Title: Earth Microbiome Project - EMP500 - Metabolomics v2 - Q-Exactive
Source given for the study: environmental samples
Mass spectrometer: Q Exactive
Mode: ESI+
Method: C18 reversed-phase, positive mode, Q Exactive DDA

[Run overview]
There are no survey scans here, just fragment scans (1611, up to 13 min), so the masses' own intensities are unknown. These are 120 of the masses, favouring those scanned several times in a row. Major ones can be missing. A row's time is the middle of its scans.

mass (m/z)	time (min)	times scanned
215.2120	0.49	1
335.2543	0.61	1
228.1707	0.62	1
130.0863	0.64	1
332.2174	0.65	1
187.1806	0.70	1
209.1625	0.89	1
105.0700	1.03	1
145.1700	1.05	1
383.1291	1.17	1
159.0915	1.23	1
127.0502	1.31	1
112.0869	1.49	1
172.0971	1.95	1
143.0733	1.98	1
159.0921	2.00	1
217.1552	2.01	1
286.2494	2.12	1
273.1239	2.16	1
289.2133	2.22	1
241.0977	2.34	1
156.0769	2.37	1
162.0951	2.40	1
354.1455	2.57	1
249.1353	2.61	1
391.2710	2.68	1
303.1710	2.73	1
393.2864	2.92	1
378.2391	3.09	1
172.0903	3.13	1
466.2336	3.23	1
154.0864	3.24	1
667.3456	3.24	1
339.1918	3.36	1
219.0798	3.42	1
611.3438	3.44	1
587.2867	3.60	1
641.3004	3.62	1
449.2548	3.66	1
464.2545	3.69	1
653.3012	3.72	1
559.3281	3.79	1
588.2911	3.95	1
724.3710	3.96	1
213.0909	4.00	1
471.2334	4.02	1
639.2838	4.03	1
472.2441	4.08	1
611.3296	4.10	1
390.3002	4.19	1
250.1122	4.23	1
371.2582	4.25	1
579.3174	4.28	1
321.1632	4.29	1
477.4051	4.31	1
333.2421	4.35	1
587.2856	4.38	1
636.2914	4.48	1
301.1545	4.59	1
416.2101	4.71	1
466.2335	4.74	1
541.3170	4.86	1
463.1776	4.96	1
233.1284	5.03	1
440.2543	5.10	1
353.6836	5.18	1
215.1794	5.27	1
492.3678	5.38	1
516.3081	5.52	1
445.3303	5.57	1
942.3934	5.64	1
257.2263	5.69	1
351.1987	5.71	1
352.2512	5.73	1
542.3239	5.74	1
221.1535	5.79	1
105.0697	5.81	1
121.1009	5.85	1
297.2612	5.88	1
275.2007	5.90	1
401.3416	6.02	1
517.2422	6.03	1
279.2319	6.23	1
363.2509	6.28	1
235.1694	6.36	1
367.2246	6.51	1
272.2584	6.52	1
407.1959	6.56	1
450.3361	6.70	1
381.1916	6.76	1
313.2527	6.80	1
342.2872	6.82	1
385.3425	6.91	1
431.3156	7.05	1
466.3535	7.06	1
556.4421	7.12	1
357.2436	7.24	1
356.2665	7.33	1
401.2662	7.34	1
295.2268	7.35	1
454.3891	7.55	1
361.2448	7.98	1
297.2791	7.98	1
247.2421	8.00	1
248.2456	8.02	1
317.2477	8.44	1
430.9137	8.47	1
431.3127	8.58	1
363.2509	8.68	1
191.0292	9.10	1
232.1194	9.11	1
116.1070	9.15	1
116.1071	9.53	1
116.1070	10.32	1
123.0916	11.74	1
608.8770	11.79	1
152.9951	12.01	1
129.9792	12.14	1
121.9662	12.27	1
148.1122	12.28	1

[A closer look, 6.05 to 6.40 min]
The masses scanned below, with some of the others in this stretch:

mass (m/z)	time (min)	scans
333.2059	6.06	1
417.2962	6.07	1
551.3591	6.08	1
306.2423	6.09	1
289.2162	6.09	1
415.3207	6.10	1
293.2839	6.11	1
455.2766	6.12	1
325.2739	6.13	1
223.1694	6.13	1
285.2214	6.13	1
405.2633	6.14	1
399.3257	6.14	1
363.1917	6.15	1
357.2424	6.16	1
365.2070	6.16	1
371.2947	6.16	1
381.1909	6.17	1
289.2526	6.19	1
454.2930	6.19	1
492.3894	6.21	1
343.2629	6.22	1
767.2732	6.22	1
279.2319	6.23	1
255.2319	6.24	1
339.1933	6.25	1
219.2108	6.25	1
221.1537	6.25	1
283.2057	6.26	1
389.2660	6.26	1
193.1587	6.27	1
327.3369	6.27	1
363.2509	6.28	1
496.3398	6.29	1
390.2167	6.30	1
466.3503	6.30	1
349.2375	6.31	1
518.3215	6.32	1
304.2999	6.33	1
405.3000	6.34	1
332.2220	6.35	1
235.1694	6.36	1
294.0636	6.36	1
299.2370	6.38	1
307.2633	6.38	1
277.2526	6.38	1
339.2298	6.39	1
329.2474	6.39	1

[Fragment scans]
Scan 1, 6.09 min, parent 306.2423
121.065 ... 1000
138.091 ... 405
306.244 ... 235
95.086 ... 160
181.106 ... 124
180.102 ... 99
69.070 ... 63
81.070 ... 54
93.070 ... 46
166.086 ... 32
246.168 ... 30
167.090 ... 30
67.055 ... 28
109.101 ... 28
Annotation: Ion formula C19H32NO2+; adduct and structure open. Likely class: Phenols.
Peaks:
  69.070 C5H9+
  81.070 C6H9+
  93.070 C7H9+
  95.086 C7H11+
  121.065 C8H9O+
  138.091 C8H12NO+
  180.102 C10H14NO2+
  306.244 C19H32NO2+ precursor

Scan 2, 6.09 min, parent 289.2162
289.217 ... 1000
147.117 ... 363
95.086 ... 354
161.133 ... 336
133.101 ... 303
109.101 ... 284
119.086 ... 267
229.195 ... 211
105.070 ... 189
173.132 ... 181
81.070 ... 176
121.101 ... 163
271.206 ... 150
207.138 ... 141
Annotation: Ion formula C19H29O2+; adduct and structure open.
Peaks:
  81.070 C6H9+
  95.086 C7H11+
  105.070 C8H9+
  109.101 C8H13+
  119.086 C9H11+
  121.101 C9H13+
  133.101 C10H13+
  147.117 C11H15+
  161.133 C12H17+
  173.132 C13H17+
  207.138 C13H19O2+
  229.195 C17H25+
  271.206 C19H27O+
  289.217 C19H29O2+ precursor

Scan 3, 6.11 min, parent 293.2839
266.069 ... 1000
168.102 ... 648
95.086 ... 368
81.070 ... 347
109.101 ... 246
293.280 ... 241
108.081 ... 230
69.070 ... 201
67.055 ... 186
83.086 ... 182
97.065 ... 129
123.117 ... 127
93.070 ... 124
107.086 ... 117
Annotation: Best ion formula, uncertain: C20H37O+.
Peaks:
  67.055 C5H7+
  69.070 C5H9+
  81.070 C6H9+
  83.086 C6H11+
  93.070 C7H9+
  95.086 C7H11+
  97.065 C6H9O+
  107.086 C8H11+
  109.101 C8H13+
  123.117 C9H15+

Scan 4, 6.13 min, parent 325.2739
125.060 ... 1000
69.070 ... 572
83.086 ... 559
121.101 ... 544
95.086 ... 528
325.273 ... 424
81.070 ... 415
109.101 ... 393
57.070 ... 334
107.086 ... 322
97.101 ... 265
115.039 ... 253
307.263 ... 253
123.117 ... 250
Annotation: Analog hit: FA 16:1 | [M+H]+ | delta +70.0419 | +C4H6O. Likely C20H36O3, observed as [M+H]+. The link is tentative.
Peaks:
  57.070 C4H9+
  69.070 C5H9+
  81.070 C6H9+
  83.086 C6H11+
  95.086 C7H11+
  97.101 C7H13+
  107.086 C8H11+
  109.101 C8H13+
  121.101 C9H13+
  123.117 C9H15+
  125.060 C7H9O2+
  307.263 C20H35O2+
  325.273 C20H37O3+ precursor

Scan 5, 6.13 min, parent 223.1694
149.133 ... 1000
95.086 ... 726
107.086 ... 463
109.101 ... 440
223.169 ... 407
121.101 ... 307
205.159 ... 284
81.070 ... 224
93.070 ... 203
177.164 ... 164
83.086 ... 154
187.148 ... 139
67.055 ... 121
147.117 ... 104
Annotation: Ion formula C14H23O2+; adduct and structure open.
Peaks:
  67.055 C5H7+
  81.070 C6H9+
  83.086 C6H11+
  93.070 C7H9+
  95.086 C7H11+
  107.086 C8H11+
  109.101 C8H13+
  121.101 C9H13+
  147.117 C11H15+
  149.133 C11H17+
  177.164 C13H21+
  187.148 C14H19+
  205.159 C14H21O+
  223.169 C14H23O2+ precursor

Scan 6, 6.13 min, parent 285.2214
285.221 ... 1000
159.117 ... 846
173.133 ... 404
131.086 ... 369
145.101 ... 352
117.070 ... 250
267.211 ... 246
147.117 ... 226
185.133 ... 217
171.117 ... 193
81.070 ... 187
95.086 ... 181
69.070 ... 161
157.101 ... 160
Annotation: Ion formula C20H29O+; adduct and structure open. Likely class: Prenol lipids.
Peaks:
  69.070 C5H9+
  81.070 C6H9+
  95.086 C7H11+
  117.070 C9H9+
  131.086 C10H11+
  145.101 C11H13+
  147.117 C11H15+
  157.101 C12H13+
  159.117 C12H15+
  171.117 C13H15+
  173.133 C13H17+
  185.133 C14H17+
  267.211 C20H27+
  285.221 C20H29O+ precursor

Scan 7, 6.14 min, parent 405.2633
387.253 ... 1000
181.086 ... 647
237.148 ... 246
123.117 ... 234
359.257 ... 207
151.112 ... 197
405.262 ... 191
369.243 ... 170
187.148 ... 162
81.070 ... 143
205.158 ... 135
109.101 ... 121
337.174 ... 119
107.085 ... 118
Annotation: Ion formula C24H37O5+; adduct and structure open.
Peaks:
  81.070 C6H9+
  107.085 C8H11+
  109.101 C8H13+
  123.117 C9H15+
  151.112 C10H15O+
  181.086 C10H13O3+
  187.148 C14H19+
  205.158 C14H21O+
  237.148 C14H21O3+
  359.257 C23H35O3+
  369.243 C24H33O3+
  387.253 C24H35O4+
  405.262 C24H37O5+ precursor

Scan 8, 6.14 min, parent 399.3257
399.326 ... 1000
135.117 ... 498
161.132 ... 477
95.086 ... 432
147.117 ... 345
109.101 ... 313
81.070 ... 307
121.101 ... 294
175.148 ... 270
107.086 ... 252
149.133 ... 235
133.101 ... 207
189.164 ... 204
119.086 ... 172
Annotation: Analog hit: ChenoDeoxyCholic acid | CC(CCC(=O)O)C1CCC2C3C(O)CC4CC(O)CCC4(C)C3CCC12C | [M+H-2H2O]+ | delta +42.0470 | +C3H6. Ion formula C27H43O2+.
Peaks:
  81.070 C6H9+
  95.086 C7H11+
  107.086 C8H11+
  109.101 C8H13+
  119.086 C9H11+
  121.101 C9H13+
  133.101 C10H13+
  135.117 C10H15+
  147.117 C11H15+
  149.133 C11H17+
  161.132 C12H17+
  175.148 C13H19+
  189.164 C14H21+
  399.326 C27H43O2+ precursor

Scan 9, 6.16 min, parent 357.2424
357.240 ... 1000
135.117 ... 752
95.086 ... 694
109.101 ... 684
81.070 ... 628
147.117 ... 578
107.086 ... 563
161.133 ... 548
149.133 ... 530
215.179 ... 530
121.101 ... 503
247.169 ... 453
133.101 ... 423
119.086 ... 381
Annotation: Ion formula C23H33O3+; adduct and structure open. This ion alone may not settle the call.
Peaks:
  81.070 C6H9+
  95.086 C7H11+
  107.086 C8H11+
  109.101 C8H13+
  119.086 C9H11+
  121.101 C9H13+
  133.101 C10H13+
  135.117 C10H15+
  147.117 C11H15+
  149.133 C11H17+
  161.133 C12H17+
  215.179 C16H23+
  247.169 C16H23O2+
  357.240 C23H33O3+ precursor

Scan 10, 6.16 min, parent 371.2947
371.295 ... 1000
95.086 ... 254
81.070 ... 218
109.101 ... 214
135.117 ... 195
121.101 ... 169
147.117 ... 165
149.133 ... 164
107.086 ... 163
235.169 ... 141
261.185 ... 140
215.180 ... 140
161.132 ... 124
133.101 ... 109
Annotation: Ion formula C25H39O2+; adduct and structure open.
Peaks:
  81.070 C6H9+
  95.086 C7H11+
  107.086 C8H11+
  109.101 C8H13+
  121.101 C9H13+
  133.101 C10H13+
  135.117 C10H15+
  147.117 C11H15+
  149.133 C11H17+
  161.132 C12H17+
  215.180 C16H23+
  235.169 C15H23O2+
  261.185 C17H25O2+
  371.295 C25H39O2+ precursor

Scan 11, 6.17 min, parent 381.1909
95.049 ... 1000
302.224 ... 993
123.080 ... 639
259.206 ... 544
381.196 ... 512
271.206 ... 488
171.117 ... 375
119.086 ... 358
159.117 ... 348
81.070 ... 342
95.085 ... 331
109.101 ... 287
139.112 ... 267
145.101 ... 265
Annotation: By mass alone: 171.117 C13H15+, 159.117 C12H15+, 145.101 C11H13+, 139.112 C9H15O+, 123.080 C8H11O+, 119.086 C9H11+, 109.101 C8H13+, 95.085 C7H11+, 95.049 C6H7O+, 81.070 C6H9+.

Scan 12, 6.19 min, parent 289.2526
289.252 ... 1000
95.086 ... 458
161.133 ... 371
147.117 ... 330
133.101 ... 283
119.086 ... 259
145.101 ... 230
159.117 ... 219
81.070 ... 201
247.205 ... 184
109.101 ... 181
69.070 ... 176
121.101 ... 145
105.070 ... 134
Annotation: Appears at about the same time as scan 4, and the two masses fit one molecule, C20H36O3, as [M+H]+ there and [M+H-2H2O]+ here. That would make the ion C20H33O+.
Peaks:
  69.070 C5H9+
  81.070 C6H9+
  95.086 C7H11+
  105.070 C8H9+
  109.101 C8H13+
  119.086 C9H11+
  121.101 C9H13+
  133.101 C10H13+
  145.101 C11H13+
  147.117 C11H15+
  159.117 C12H15+
  161.133 C12H17+
  247.205 C17H27O+
  289.252 C20H33O+ precursor

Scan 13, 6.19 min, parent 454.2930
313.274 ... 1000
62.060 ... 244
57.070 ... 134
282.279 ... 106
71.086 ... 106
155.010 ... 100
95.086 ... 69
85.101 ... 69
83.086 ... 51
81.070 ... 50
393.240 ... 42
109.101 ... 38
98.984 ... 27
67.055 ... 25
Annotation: Fragments are those of a lysophosphatidylethanolamine. Mass fits LPE 16:0, C21H44NO7P, as [M+H]+.
Peaks:
  57.070 C4H9+
  62.060 C2H8NO+
  71.086 C5H11+
  81.070 C6H9+
  83.086 C6H11+
  85.101 C6H13+
  95.086 C7H11+
  155.010 C3H8O5P+
  282.279 C18H36NO+
  313.274 C19H37O3+
  393.240 C19H38O6P+

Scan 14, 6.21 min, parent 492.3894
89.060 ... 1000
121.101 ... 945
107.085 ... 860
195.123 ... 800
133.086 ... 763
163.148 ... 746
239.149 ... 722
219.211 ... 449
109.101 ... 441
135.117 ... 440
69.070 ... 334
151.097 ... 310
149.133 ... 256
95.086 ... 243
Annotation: Ion C26H54NO7+, likely [M+NH4]+ of C26H50O7; structure open.
Peaks:
  69.070 C5H9+
  95.086 C7H11+
  107.085 C8H11+
  109.101 C8H13+
  121.101 C9H13+
  135.117 C10H15+
  149.133 C11H17+
  151.097 C6H15O4+
  163.148 C12H19+
  195.123 C8H19O5+
  219.211 C16H27+
  239.149 C10H23O6+

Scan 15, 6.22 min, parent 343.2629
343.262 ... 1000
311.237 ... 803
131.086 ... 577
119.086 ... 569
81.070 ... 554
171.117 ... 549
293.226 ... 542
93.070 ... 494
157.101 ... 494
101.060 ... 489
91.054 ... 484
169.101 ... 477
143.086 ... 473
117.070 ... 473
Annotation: Best ion formula, uncertain: C23H35O2+.
Peaks:
  81.070 C6H9+
  91.054 C7H7+
  93.070 C7H9+
  101.060 C5H9O2+
  117.070 C9H9+
  119.086 C9H11+
  131.086 C10H11+
  143.086 C11H11+
  157.101 C12H13+
  169.101 C13H13+
  171.117 C13H15+
  293.226 C22H29+
  311.237 C22H31O+
  343.262 C23H35O2+ precursor

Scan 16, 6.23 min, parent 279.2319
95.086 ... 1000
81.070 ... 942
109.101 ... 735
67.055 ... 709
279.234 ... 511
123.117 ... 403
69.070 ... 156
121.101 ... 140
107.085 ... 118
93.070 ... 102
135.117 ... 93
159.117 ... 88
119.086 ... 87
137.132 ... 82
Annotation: FA 18:3, C18H30O2, [M+H]+ (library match).
Peaks:
  67.055 C5H7+
  69.070 C5H9+
  81.070 C6H9+
  93.070 C7H9+
  95.086 C7H11+
  107.085 C8H11+
  109.101 C8H13+
  119.086 C9H11+
  121.101 C9H13+
  123.117 C9H15+
  135.117 C10H15+
  137.132 C10H17+
  279.234 C18H31O2+ precursor

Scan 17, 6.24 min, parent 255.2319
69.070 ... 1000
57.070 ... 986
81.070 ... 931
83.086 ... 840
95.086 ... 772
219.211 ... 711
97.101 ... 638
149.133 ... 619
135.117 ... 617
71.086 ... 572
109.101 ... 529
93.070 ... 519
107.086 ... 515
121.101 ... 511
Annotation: Ion formula C16H31O2+; adduct and structure open.
Peaks:
  57.070 C4H9+
  69.070 C5H9+
  71.086 C5H11+
  81.070 C6H9+
  83.086 C6H11+
  93.070 C7H9+
  95.086 C7H11+
  97.101 C7H13+
  107.086 C8H11+
  109.101 C8H13+
  121.101 C9H13+
  135.117 C10H15+
  219.211 C16H27+

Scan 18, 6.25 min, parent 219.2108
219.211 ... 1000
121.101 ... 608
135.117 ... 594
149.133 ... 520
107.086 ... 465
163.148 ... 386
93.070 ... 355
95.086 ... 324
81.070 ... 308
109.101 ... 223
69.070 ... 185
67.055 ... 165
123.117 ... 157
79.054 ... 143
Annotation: Ion formula C16H27+; adduct and structure open.
Peaks:
  67.055 C5H7+
  69.070 C5H9+
  79.054 C6H7+
  81.070 C6H9+
  93.070 C7H9+
  95.086 C7H11+
  107.086 C8H11+
  109.101 C8H13+
  121.101 C9H13+
  123.117 C9H15+
  135.117 C10H15+
  149.133 C11H17+
  163.148 C12H19+
  219.211 C16H27+ precursor

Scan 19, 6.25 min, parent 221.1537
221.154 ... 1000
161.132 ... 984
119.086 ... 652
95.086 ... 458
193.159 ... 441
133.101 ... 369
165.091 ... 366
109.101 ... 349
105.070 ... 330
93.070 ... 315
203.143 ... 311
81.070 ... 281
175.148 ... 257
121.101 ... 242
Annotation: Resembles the [M+H-H2O]+ spectrum of 1-methyl-4-(6-methylhept-5-en-2-yl)-2,3-dioxabicyclo[2.2.2]oct-5-ene (CC(C)=CCCC(C)C12C=CC(C)(CC1)OO2, m/z 219.1743); the precursor differs by +O -CH2. Ion formula C14H21O2+. The scaffold is a hypothesis.
Peaks:
  81.070 C6H9+
  93.070 C7H9+
  95.086 C7H11+
  105.070 C8H9+
  109.101 C8H13+
  119.086 C9H11+
  121.101 C9H13+
  133.101 C10H13+
  161.132 C12H17+
  165.091 C10H13O2+
  175.148 C13H19+
  193.159 C13H21O+
  203.143 C14H19O+
  221.154 C14H21O2+ precursor

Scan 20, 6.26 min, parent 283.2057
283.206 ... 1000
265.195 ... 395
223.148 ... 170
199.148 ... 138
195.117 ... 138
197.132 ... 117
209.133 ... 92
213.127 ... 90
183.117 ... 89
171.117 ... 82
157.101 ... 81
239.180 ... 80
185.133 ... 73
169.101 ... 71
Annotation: Ion formula C20H27O+; adduct and structure open.
Peaks:
  157.101 C12H13+
  169.101 C13H13+
  171.117 C13H15+
  183.117 C14H15+
  185.133 C14H17+
  195.117 C15H15+
  197.132 C15H17+
  199.148 C15H19+
  209.133 C16H17+
  213.127 C15H17O+
  223.148 C17H19+
  239.180 C18H23+
  265.195 C20H25+
  283.206 C20H27O+ precursor

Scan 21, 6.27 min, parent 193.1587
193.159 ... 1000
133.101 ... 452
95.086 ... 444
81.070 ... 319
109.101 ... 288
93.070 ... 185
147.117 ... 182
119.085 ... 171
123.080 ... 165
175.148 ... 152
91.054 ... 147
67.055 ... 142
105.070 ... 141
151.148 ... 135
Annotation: Ion formula C13H21O+; adduct and structure open.
Peaks:
  67.055 C5H7+
  81.070 C6H9+
  91.054 C7H7+
  93.070 C7H9+
  95.086 C7H11+
  105.070 C8H9+
  109.101 C8H13+
  119.085 C9H11+
  123.080 C8H11O+
  133.101 C10H13+
  147.117 C11H15+
  151.148 C11H19+
  175.148 C13H19+
  193.159 C13H21O+ precursor

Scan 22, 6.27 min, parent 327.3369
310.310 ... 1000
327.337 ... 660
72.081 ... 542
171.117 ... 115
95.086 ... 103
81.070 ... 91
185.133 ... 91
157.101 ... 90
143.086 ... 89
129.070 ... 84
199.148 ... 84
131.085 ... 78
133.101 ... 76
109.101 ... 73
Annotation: Ion C20H43N2O+, likely [M+H]+ of C20H42N2O; structure open.
Peaks:
  72.081 C4H10N+
  81.070 C6H9+
  95.086 C7H11+
  109.101 C8H13+
  133.101 C10H13+
  310.310 C20H40NO+
  327.337 C20H43N2O+ precursor

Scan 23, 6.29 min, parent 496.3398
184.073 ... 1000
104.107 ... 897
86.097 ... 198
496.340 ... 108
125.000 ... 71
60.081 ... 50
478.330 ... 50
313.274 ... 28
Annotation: Lipid: LPC 16:0 (C24H50NO7P, [M+H]+).
Peaks:
  60.081 C3H10N+
  86.097 C5H12N+
  104.107 C5H14NO+
  125.000 C2H6O4P+
  184.073 C5H15NO4P+
  478.330 C24H49NO6P+
  496.340 C24H51NO7P+ precursor

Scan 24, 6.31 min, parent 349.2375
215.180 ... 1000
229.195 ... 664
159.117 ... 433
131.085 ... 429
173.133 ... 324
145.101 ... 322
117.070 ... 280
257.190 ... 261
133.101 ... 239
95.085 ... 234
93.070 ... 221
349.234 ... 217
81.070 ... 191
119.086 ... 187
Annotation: Ion formula C21H33O4+; adduct and structure open.
Peaks:
  81.070 C6H9+
  93.070 C7H9+
  95.085 C7H11+
  117.070 C9H9+
  119.086 C9H11+
  131.085 C10H11+
  133.101 C10H13+
  145.101 C11H13+
  159.117 C12H15+
  173.133 C13H17+
  215.180 C16H23+
  229.195 C17H25+
  257.190 C18H25O+
  349.234 C21H33O4+ precursor

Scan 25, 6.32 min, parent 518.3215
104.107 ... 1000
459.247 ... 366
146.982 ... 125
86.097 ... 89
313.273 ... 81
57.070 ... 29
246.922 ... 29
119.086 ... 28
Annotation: Appears at about the same time as scan 23, and together they fit one molecule, C24H50NO7P, as [M+H]+ there and [M+Na]+ here. C24H50NO7P, seen as [M+Na]+: LPC 16:0.
Peaks:
  86.097 C5H12N+
  104.107 C5H14NO+
  146.982 C2H5NaO4P+
  459.247 C21H41NaO7P+

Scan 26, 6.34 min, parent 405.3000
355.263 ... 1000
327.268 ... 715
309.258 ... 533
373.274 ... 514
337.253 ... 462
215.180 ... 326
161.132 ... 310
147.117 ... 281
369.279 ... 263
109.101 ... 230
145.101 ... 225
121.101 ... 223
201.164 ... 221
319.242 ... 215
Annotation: C25H40O4, seen as [M+H]+. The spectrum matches methyl (3alpha)-3-hydroxy-12-oxocholan-24-oate, COC(=O)CCC(C)C1CCC2C3CCC4CC(O)CCC4(C)C3CC(=O)C12C (MSI level 2). Isomers are not excluded.
Peaks:
  109.101 C8H13+
  121.101 C9H13+
  145.101 C11H13+
  147.117 C11H15+
  161.132 C12H17+
  201.164 C15H21+
  215.180 C16H23+
  309.258 C23H33+
  319.242 C24H31+
  327.268 C23H35O+
  337.253 C24H33O+
  355.263 C24H35O2+
  369.279 C25H37O2+
  373.274 C24H37O3+

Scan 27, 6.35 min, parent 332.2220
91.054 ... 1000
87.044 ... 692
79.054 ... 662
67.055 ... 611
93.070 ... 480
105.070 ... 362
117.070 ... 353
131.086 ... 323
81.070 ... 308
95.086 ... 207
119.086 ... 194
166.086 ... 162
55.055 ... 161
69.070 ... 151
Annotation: Ion formula C20H30NO3+; adduct and structure open.
Peaks:
  55.055 C4H7+
  67.055 C5H7+
  69.070 C5H9+
  79.054 C6H7+
  81.070 C6H9+
  87.044 C4H7O2+
  91.054 C7H7+
  93.070 C7H9+
  95.086 C7H11+
  105.070 C8H9+
  117.070 C9H9+
  119.086 C9H11+
  131.086 C10H11+
  166.086 C9H12NO2+

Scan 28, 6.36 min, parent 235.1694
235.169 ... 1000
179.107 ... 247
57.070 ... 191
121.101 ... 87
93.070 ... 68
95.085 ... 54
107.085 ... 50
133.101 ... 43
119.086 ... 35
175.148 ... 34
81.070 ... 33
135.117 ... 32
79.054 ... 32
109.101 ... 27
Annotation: Ion formula C15H23O2+; adduct and structure open.
Peaks:
  57.070 C4H9+
  79.054 C6H7+
  81.070 C6H9+
  93.070 C7H9+
  95.085 C7H11+
  107.085 C8H11+
  109.101 C8H13+
  119.086 C9H11+
  121.101 C9H13+
  133.101 C10H13+
  135.117 C10H15+
  175.148 C13H19+
  179.107 C11H15O2+
  235.169 C15H23O2+ precursor

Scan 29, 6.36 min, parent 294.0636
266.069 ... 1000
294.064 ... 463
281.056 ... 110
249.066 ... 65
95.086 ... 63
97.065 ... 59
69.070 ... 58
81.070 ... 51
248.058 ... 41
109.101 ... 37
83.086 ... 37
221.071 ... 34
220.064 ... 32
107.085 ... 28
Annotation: Tentative formulas, best first: C13H13ClN3O3+, score 0.18; C10H16NO7S+, score 0.13. Mass differences fit CO to 266.069. By mass alone: 97.065 C6H9O+, 95.086 C7H11+, 81.070 C6H9+, 69.070 C5H9+.

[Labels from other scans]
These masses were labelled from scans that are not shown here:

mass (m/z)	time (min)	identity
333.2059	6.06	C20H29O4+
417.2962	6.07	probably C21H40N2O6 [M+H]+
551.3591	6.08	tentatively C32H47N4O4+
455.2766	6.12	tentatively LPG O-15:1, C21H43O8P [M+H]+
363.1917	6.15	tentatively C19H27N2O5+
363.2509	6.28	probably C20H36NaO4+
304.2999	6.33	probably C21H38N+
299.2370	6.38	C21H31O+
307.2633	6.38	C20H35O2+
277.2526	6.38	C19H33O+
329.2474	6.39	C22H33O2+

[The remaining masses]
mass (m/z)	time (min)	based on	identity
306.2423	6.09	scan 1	C19H32NO2+
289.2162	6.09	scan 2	C19H29O2+
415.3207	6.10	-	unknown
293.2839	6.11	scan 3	tentatively C20H37O+
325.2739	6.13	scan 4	probably C20H36O3 [M+H]+
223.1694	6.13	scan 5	C14H23O2+
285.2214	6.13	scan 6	C20H29O+
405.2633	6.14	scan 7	C24H37O5+
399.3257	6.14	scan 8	C27H43O2+
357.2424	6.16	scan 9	probably C23H33O3+
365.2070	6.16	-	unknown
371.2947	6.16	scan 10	C25H39O2+
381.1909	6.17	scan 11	unknown
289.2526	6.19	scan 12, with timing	probably [M+H-2H2O]+ of the molecule that gives 325.2739 (C20H36O3)
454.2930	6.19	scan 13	LPE 16:0, C21H44NO7P [M+H]+
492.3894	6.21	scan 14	probably C26H50O7 [M+NH4]+
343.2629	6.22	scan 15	tentatively C23H35O2+
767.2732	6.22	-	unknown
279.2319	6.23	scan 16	putatively FA 18:3, C18H30O2 [M+H]+
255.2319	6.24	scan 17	C16H31O2+
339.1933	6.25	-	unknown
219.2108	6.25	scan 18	C16H27+
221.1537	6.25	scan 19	C14H21O2+
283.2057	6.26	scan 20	C20H27O+
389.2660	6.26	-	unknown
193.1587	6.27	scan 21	C13H21O+
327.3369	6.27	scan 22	probably C20H42N2O [M+H]+
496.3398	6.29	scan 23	LPC 16:0, C24H50NO7P [M+H]+
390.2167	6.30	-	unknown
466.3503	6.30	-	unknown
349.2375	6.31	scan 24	C21H33O4+
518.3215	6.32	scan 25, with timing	probably [M+Na]+ of the molecule that gives 496.3398 (LPC 16:0)
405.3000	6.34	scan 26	putatively methyl (3alpha)-3-hydroxy-12-oxocholan-24-oate, C25H40O4 [M+H]+
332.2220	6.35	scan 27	C20H30NO3+
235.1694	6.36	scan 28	C15H23O2+
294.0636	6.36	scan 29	unknown
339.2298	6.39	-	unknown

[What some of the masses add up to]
- At 6.13 min, 2 masses probably come from one molecule, C20H36O3: 325.2739 [M+H]+ and 289.2526 [M+H-2H2O]+.
- At 6.29 min, 2 masses probably come from one molecule, LPC 16:0 (C24H50NO7P): 496.3398 [M+H]+ and 518.3215 [M+Na]+.